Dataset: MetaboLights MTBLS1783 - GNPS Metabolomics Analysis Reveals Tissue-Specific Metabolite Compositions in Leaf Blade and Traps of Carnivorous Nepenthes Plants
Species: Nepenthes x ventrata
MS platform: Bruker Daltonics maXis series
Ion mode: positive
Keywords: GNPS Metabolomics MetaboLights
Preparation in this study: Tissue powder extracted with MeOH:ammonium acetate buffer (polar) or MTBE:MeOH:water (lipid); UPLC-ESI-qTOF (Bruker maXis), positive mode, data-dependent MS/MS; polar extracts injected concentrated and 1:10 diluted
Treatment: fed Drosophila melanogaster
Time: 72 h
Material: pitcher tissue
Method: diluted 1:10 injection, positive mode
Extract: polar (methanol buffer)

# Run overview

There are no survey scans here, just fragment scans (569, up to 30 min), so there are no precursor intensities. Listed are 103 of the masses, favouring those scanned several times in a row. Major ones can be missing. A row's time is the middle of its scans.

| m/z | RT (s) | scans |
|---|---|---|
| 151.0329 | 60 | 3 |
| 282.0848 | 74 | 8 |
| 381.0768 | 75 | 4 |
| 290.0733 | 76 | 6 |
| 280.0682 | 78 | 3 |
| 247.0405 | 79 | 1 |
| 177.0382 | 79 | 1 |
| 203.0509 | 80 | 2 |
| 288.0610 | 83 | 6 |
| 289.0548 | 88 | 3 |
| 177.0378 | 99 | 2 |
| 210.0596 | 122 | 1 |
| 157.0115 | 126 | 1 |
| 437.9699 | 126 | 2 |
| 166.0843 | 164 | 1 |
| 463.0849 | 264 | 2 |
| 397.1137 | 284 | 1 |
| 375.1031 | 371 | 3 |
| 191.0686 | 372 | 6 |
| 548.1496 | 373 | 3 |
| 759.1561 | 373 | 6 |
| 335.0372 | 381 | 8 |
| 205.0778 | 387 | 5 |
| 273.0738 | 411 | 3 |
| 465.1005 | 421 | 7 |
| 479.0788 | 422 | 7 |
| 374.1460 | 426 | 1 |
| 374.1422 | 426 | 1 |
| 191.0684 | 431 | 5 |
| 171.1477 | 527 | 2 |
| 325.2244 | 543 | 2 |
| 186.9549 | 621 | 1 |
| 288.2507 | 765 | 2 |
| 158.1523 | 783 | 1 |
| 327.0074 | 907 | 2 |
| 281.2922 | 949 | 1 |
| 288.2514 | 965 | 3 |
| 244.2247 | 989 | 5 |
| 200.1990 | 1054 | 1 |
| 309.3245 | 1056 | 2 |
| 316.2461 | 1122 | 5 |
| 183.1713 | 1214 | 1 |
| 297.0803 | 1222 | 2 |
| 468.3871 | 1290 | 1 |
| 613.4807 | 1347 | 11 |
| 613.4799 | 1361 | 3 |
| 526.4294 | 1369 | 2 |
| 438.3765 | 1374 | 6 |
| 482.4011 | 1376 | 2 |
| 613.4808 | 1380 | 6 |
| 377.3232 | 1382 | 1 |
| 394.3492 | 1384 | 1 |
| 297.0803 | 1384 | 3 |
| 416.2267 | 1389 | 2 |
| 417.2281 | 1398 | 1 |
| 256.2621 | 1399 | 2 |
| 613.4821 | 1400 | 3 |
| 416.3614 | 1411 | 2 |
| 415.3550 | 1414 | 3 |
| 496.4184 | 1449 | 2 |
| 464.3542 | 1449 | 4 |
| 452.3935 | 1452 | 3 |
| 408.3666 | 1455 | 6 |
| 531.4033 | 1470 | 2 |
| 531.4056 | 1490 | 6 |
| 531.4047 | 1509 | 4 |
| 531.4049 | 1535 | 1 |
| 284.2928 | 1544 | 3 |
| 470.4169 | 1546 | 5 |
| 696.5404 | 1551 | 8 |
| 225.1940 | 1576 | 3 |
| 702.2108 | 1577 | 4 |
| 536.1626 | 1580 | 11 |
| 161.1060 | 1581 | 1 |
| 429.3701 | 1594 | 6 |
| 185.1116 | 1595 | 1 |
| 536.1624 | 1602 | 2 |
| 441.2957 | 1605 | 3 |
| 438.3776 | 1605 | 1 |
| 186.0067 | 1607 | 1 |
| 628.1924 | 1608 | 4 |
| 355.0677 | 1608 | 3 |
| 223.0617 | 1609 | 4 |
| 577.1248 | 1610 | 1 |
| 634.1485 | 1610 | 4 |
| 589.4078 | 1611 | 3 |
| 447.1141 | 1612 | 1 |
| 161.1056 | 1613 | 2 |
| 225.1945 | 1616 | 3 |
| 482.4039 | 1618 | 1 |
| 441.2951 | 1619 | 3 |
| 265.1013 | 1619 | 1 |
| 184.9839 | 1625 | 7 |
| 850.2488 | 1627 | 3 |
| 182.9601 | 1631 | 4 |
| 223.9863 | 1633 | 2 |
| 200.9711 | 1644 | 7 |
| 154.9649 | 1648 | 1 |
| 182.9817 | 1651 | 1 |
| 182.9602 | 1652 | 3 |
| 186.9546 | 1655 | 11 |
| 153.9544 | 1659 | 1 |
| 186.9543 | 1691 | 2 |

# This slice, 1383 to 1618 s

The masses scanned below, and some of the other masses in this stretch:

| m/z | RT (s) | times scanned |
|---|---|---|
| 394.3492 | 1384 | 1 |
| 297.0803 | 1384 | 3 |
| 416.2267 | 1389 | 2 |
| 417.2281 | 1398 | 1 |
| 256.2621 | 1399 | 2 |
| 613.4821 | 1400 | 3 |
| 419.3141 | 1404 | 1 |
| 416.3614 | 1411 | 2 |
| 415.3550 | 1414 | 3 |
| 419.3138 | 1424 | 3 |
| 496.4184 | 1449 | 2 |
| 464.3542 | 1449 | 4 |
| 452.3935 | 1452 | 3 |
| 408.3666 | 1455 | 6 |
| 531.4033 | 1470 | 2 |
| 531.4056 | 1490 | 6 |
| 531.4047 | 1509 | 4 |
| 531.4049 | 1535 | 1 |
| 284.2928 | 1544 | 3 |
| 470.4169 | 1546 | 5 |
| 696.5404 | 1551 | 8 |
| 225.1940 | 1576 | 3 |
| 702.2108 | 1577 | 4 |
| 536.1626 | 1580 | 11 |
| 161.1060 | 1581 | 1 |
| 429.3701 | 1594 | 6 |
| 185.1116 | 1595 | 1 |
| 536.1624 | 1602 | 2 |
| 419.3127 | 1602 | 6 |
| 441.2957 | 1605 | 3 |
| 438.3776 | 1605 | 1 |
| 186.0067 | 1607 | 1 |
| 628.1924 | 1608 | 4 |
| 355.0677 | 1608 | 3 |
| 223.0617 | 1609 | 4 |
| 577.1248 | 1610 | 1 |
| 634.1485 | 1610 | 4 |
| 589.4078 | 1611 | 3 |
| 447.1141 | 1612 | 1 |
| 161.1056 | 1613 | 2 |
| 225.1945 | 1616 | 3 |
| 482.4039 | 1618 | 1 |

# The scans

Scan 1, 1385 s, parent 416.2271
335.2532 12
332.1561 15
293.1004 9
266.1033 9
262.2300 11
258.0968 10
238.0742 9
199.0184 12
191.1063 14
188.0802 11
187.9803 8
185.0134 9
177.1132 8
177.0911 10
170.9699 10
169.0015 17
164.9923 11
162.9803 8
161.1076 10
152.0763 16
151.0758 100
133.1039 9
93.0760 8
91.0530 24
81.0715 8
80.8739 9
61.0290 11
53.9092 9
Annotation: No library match. Formula: undetermined. Small ions: 61.0290 C2H5O2+.

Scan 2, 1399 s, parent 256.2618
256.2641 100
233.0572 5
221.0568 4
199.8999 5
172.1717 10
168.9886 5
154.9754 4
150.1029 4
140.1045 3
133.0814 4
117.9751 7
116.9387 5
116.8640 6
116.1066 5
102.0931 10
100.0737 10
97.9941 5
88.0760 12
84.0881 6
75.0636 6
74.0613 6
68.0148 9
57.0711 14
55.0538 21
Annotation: Ion C16H34NO+, likely [M+H]+ of C16H33NO; structure open.

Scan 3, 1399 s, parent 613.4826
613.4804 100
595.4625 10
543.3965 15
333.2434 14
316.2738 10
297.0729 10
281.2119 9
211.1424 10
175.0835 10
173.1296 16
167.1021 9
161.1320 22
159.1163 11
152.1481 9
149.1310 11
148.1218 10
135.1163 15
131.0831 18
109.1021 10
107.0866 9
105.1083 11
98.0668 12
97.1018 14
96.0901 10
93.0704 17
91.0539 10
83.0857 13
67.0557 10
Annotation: Ion formula probably C39H65O5+.

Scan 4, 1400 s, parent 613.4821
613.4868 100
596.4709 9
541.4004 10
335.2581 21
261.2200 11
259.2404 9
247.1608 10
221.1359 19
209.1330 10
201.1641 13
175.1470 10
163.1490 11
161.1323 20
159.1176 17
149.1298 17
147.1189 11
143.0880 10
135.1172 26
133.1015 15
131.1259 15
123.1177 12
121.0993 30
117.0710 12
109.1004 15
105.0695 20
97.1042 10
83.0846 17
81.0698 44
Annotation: Ion C39H65O5+, likely [M+H]+ of C39H64O5; structure open. Likely class: Glycerolipids.
Assigned peaks:
  81.0698 C6H9+
  83.0846 C6H11+
  105.0695 C8H9+
  109.1004 C8H13+
  123.1177 C9H15+
  133.1015 C10H13+
  135.1172 C10H15+
  159.1176 C12H15+
  161.1323 C12H17+
  163.1490 C12H19+
  175.1470 C13H19+
  201.1641 C15H21+
  209.1330 C16H17+
  259.2404 C19H31+
  261.2200 C18H29O+
  335.2581 C21H35O3+
  613.4868 precursor

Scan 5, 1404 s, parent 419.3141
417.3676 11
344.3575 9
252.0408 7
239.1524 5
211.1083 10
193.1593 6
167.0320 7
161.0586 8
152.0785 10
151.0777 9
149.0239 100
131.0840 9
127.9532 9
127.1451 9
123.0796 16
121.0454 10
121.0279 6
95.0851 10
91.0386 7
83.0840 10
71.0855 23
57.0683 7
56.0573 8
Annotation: Ion C26H43O4+, likely [M+H]+ of C26H42O4; structure open. Likely class: Benzene and substituted derivatives.
Ranked candidates for C26H42O4 [M+H]+:
  Diisononyl phthalate, CC(C)CCCCCCOC(=O)c1ccccc1C(=O)OCCCCCCC(C)C: 19%
  bis(4,6-dimethylheptyl) benzene-1,2-dicarboxylate, CC(C)CC(C)CCCOC(=O)c1ccccc1C(=O)OCCCC(C)CC(C)C: 7%
  bis(4,5-dimethylheptyl) benzene-1,2-dicarboxylate, CCC(C)C(C)CCCOC(=O)c1ccccc1C(=O)OCCCC(C)C(C)CC: 5%
  bis(4,5,5-trimethylhexyl) benzene-1,2-dicarboxylate, CC(CCCOC(=O)c1ccccc1C(=O)OCCCC(C)C(C)(C)C)C(C)(C)C: 5%
  Octyl decyl phthalate, CCCCCCCCCCOC(=O)c1ccccc1C(=O)OCCCCCCCC: 4%
  something else: 60%
Assigned peaks:
  71.0855 C5H11+
  91.0386 C3H7O3+
  95.0851 C7H11+
  121.0279 C7H5O2+
  123.0796 C8H11O+
  131.0840 C10H11+
  149.0239 C8H5O3+
  161.0586 C10H9O2+
  193.1593 C13H21O+

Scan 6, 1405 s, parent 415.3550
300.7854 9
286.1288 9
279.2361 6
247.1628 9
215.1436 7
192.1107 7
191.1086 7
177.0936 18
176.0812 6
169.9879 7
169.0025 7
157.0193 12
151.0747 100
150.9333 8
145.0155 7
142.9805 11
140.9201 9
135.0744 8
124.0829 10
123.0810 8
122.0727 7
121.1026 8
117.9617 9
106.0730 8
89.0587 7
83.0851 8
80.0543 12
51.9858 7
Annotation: Ion formula probably C28H47O2+. Likely class: Prenol lipids.
Ranked candidates for C28H46O2 [M+H]+:
  CC(C)=CCCC(C)CCCC(C)CCCC1(C)CCc2cc(O)c(C)c(C)c2O1: 14%
  CC(C)=CCCC(C)CCCC(C)CCCC1(C)CCc2c(C)c(O)cc(C)c2O1: 6%
  CC(=CCCC1(C)CCc2cc(O)c(C)c(C)c2O1)CCCC(C)CCCC(C)C: 4%
  CC(=CCCC(C)CCCC1(C)CCc2c(C)c(O)cc(C)c2O1)CCCC(C)C: 4%
  CC(=CCCC(C)CCCC1(C)CCc2cc(O)c(C)c(C)c2O1)CCCC(C)C: 4%
  something else: 68%
Assigned peaks:
  83.0851 C6H11+
  123.0810 C8H11O+
  151.0747 C9H11O2+
  215.1436 C15H19O+

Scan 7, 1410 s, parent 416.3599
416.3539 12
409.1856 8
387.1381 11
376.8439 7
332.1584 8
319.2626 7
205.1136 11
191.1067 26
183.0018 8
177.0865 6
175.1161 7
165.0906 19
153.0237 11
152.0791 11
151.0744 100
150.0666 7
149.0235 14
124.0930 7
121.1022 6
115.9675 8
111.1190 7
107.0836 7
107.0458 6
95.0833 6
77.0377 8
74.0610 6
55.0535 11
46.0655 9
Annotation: Ion formula probably C28H47O2+. What was isolated is the M+1 isotope of that ion.

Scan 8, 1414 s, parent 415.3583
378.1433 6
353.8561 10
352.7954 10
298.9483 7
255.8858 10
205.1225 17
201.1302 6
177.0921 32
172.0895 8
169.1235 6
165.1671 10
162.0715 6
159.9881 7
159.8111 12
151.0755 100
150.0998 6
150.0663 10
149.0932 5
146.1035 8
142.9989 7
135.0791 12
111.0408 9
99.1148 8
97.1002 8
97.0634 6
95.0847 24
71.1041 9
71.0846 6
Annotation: Ion formula probably C28H47O2+. This scan alone may not settle the call.
Ranked candidates for C28H46O2 [M+H]+:
  dehydro-gamma-tocopherol, Cc1c(O)cc2c(c1C)OC(C)(CCCC(C)CCCC(C)CCCC(C)C)C=C2: 14%
  CC(=CCCC1(C)CCc2cc(O)c(C)c(C)c2O1)CCCC(C)CCCC(C)C: 9%
  CC(C)=CCCC(C)CCCC(C)CCCC1(C)CCc2cc(O)c(C)c(C)c2O1: 7%
  CC(=CCCC(C)CCCC1(C)CCc2cc(O)c(C)c(C)c2O1)CCCC(C)C: 5%
  CC(=CCCC1(C)CCc2c(C)c(O)cc(C)c2O1)CCCC(C)CCCC(C)C: 3%
  something else: 62%
Assigned peaks:
  71.0846 C5H11+
  95.0847 C7H11+
  97.0634 C6H9O+
  97.1002 C7H13+
  135.0791 C9H11O+
  150.0663 C9H10O2+•
  151.0755 C9H11O2+
  205.1225 C13H17O2+

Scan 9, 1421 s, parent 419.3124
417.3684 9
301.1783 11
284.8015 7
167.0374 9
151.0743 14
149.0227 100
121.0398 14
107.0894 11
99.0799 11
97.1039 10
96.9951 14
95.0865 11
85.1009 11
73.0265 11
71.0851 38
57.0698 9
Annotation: The ion is C26H43O4+. This scan alone may not settle the call.
Ranked candidates for C26H42O4 [M+H]+:
  bis(2,2-dimethylheptyl) benzene-1,2-dicarboxylate, CCCCCC(C)(C)COC(=O)c1ccccc1C(=O)OCC(C)(C)CCCCC: 4%
  Maxacalcitol, C=C1C(=CC=C2CCCC3(C)C2CCC3C(C)OCCC(C)(C)O)CC(O)CC1O: 4%
  CCCC(C)(C)CCCOC(=O)c1ccccc1C(=O)OCCCC(C)CC(C)C: 4%
  bis(5-ethylheptyl) benzene-1,2-dicarboxylate, CCC(CC)CCCCOC(=O)c1ccccc1C(=O)OCCCCC(CC)CC: 3%
  something else: 85%
Assigned peaks:
  57.0698 C4H9+
  71.0851 C5H11+
  85.1009 C6H13+
  95.0865 C7H11+
  99.0799 C6H11O+
  149.0227 C8H5O3+
  151.0743 C9H11O2+

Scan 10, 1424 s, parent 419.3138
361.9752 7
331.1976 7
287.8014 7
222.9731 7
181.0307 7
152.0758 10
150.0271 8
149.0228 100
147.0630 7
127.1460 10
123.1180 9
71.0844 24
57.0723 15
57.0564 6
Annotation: Ion C26H43O4+, likely [M+H]+ of C26H42O4; structure open. Likely class: Benzene and substituted derivatives. This scan alone may not settle the call.
Ranked candidates for C26H42O4 [M+H]+:
  Diisononyl phthalate, CC(C)CCCCCCOC(=O)c1ccccc1C(=O)OCCCCCCC(C)C: 6%
  Octyl decyl phthalate, CCCCCCCCCCOC(=O)c1ccccc1C(=O)OCCCCCCCC: 4%
  something else: 90%
Assigned peaks:
  71.0844 C5H11+
  149.0228 C8H5O3+

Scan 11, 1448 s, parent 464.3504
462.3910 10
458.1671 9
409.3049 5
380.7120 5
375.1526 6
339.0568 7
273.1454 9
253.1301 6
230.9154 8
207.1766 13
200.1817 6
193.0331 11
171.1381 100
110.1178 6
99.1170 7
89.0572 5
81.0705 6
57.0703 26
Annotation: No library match. Formula: undetermined. Small ions: 99.1170 C7H15+, 81.0705 C6H9+, 57.0703 C4H9+.

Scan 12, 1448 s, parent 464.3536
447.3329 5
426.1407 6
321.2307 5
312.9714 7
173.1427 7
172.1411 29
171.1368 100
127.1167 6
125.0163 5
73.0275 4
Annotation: Tentatively Tetraethylene glycol di(2-ethylhexanoate), CCCCC(CC)C(=O)OCCOCCOCCOCCOC(=O)C(CC)CCCC (C24H46O7, [M+NH4]+).
Ranked candidates for C24H46O7 [M+NH4]+:
  Tetraethylene glycol di(2-ethylhexanoate), CCCCC(CC)C(=O)OCCOCCOCCOCCOC(=O)C(CC)CCCC: 57%
  something else: 43%
Assigned peaks:
  73.0275 C3H5O2+
  171.1368 C10H19O2+
  447.3329 C24H47O7+

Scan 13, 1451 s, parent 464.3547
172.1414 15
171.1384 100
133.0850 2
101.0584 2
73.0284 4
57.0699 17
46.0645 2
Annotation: Tentatively Tetraethylene glycol di(2-ethylhexanoate), CCCCC(CC)C(=O)OCCOCCOCCOCCOC(=O)C(CC)CCCC (C24H46O7, [M+NH4]+).
Ranked candidates for C24H46O7 [M+NH4]+:
  Tetraethylene glycol di(2-ethylhexanoate), CCCCC(CC)C(=O)OCCOCCOCCOCCOC(=O)C(CC)CCCC: 64%
  something else: 36%
Assigned peaks:
  57.0699 C4H9+
  171.1384 C10H19O2+

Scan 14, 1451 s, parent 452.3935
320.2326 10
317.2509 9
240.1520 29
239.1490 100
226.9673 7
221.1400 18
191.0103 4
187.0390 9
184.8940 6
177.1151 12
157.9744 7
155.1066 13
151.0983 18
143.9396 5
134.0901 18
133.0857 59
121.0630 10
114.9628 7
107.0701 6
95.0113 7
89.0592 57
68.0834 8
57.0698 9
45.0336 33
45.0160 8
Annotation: Ion formula probably C24H54NO6+. This scan alone may not settle the call.
Ranked candidates for C24H50O6 [M+NH4]+:
  CCCCCCCCCCCCCCOCCOCCOCCOCCOCCO: 27%
  CCCCCCCOCCOCCOCCOCCOCCOCCCCCCC: 6%
  something else: 67%
Assigned peaks:
  45.0336 C2H5O+
  57.0698 C4H9+
  95.0113 C5H3O2+
  107.0701 C4H11O3+
  151.0983 C9H13NO+•
  155.1066 C9H15O2+
  239.1490 C10H23O6+

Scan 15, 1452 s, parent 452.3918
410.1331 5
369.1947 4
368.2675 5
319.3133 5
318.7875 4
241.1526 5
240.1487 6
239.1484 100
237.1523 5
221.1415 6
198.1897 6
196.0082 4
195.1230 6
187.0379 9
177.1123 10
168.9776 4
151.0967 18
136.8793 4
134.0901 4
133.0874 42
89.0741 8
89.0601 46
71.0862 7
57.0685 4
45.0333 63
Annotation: Ion formula probably C24H54NO6+. This scan alone may not settle the call.
Assigned peaks:
  45.0333 C2H5O+
  57.0685 C4H9+
  71.0862 C5H11+
  151.0967 C6H15O4+
  195.1230 C8H19O5+
  239.1484 C10H23O6+

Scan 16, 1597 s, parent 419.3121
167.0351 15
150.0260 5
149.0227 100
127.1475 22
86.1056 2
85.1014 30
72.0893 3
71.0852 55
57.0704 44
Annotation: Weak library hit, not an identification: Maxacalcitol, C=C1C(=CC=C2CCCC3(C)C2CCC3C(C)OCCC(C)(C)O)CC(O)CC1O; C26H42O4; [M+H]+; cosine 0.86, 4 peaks. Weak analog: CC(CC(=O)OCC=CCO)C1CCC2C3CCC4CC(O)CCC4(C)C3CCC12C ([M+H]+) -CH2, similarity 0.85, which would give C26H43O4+. Formula: undetermined. Small ions: 127.1475 C9H19+, 85.1014 C6H13+, 71.0852 C5H11+, 57.0704 C4H9+.

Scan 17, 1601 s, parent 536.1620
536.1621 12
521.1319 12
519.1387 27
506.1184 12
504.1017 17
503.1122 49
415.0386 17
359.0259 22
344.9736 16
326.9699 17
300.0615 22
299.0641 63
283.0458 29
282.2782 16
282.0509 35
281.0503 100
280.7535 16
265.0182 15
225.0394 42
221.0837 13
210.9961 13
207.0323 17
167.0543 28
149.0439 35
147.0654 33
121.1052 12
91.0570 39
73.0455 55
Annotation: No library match. Formula: undetermined. Losses from the precursor: NH3 to 519.1387.

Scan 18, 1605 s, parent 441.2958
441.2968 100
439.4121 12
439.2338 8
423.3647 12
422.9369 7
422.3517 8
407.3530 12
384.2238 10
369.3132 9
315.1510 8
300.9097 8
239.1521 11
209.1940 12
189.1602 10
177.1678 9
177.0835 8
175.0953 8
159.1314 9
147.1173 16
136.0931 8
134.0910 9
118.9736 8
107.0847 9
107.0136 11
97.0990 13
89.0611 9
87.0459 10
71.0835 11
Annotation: Ion formula probably C28H41O4+. This scan alone may not settle the call.

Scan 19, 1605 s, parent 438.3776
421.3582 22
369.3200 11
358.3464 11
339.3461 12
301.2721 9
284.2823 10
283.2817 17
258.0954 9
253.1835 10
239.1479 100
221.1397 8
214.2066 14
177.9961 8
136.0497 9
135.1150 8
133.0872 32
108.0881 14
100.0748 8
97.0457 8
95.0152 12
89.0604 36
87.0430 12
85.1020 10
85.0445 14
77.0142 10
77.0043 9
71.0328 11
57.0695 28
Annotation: Ion formula probably C23H52NO6+. This scan alone may not settle the call.
Assigned peaks:
  57.0695 C4H9+
  85.1020 C6H13+
  87.0430 C4H7O2+
  239.1479 C10H23O6+

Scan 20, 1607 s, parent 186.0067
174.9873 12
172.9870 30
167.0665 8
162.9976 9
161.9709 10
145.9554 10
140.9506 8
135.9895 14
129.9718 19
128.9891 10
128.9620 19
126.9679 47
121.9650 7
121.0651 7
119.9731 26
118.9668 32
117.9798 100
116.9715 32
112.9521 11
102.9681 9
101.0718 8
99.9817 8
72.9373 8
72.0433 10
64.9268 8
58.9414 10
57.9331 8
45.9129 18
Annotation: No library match. Formula: undetermined.

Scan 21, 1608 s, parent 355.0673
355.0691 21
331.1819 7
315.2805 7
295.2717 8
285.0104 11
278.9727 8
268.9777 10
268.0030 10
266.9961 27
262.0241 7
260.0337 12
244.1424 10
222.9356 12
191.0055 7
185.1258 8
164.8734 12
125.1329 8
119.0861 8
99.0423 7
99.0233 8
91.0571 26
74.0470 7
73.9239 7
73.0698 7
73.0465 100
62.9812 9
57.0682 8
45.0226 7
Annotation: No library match. Formula: undetermined. Small ions: 125.1329 C9H17+, 119.0861 C9H11+.

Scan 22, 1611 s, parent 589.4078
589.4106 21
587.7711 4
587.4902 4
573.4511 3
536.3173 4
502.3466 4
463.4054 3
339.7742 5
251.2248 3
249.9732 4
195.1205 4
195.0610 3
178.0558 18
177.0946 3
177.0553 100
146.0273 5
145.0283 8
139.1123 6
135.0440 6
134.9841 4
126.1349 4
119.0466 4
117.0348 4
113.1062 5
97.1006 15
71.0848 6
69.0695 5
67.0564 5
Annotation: Ion formula probably C35H57O7+.
Ranked candidates for C35H56O7 [M+H]+:
  COc1cc(C=CC(=O)OCC2COC(=O)CCCCCCCCCCCCCCCCCCCCCO2)ccc1O: 40%
  something else: 60%
Assigned peaks:
  69.0695 C5H9+
  71.0848 C5H11+
  97.1006 C7H13+
  135.0440 C8H7O2+
  139.1123 C9H15O+
  145.0283 C9H5O2+
  177.0553 C10H9O3+
  589.4106 precursor

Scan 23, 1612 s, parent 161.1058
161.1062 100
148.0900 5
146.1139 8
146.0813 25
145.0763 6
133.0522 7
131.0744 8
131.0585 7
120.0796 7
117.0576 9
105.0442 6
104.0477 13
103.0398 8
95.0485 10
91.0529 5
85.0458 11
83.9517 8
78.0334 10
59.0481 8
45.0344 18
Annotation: Ion formula probably C10H13N2+. This scan alone may not settle the call.

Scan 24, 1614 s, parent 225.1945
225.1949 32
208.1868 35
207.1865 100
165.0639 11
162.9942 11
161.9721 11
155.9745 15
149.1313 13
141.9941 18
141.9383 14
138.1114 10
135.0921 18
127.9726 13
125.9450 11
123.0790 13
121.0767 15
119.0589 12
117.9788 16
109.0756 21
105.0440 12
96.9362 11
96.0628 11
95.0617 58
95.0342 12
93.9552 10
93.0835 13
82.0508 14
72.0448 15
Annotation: Ion formula probably C13H25N2O+. This scan alone may not settle the call.

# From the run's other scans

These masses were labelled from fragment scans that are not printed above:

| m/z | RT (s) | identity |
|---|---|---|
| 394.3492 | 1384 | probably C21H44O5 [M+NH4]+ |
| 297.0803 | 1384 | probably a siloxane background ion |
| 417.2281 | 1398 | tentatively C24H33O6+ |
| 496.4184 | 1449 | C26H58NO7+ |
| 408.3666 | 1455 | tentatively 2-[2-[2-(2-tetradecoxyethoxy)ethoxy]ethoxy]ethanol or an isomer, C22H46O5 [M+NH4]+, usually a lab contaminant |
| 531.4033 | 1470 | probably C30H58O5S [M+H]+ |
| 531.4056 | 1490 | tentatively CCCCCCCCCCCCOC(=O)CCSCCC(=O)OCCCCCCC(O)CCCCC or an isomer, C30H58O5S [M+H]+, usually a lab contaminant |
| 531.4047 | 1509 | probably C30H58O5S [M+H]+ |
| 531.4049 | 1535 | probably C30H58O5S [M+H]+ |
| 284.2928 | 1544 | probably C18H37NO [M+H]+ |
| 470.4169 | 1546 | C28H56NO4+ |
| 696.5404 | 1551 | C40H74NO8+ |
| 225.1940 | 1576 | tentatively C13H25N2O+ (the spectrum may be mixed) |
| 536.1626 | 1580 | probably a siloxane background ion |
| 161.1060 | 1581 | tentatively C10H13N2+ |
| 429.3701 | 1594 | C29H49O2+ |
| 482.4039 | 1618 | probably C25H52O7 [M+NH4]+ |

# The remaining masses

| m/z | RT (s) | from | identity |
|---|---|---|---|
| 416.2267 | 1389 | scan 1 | unknown |
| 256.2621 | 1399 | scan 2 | probably C16H33NO [M+H]+ |
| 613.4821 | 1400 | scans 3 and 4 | probably C39H64O5 [M+H]+ |
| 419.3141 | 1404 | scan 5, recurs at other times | probably C26H42O4 [M+H]+ (perhaps background, or a peak's tail) |
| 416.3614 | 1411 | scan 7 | perhaps an isotope peak of C28H47O2+ |
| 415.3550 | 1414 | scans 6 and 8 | tentatively C28H47O2+ |
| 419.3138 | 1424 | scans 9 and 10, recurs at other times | probably C26H42O4 [M+H]+ (perhaps background, or a peak's tail) |
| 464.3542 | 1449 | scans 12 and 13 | tentatively Tetraethylene glycol di(2-ethylhexanoate), C24H46O7 [M+NH4]+, usually a lab contaminant |
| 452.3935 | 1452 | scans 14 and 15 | tentatively C24H54NO6+ |
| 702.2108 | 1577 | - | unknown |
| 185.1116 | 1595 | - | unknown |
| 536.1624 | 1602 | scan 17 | unknown |
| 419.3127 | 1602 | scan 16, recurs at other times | unknown (perhaps background, or a peak's tail) |
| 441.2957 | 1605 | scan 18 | tentatively C28H41O4+ |
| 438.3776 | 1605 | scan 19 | tentatively C23H52NO6+ |
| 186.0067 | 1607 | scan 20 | unknown |
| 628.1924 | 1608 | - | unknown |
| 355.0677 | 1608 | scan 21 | unknown |
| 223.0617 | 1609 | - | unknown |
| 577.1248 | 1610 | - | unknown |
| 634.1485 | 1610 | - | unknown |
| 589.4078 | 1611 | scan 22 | tentatively C35H57O7+ |
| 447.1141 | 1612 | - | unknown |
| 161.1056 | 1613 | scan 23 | tentatively C10H13N2+ |
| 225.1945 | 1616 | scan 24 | tentatively C13H25N2O+ |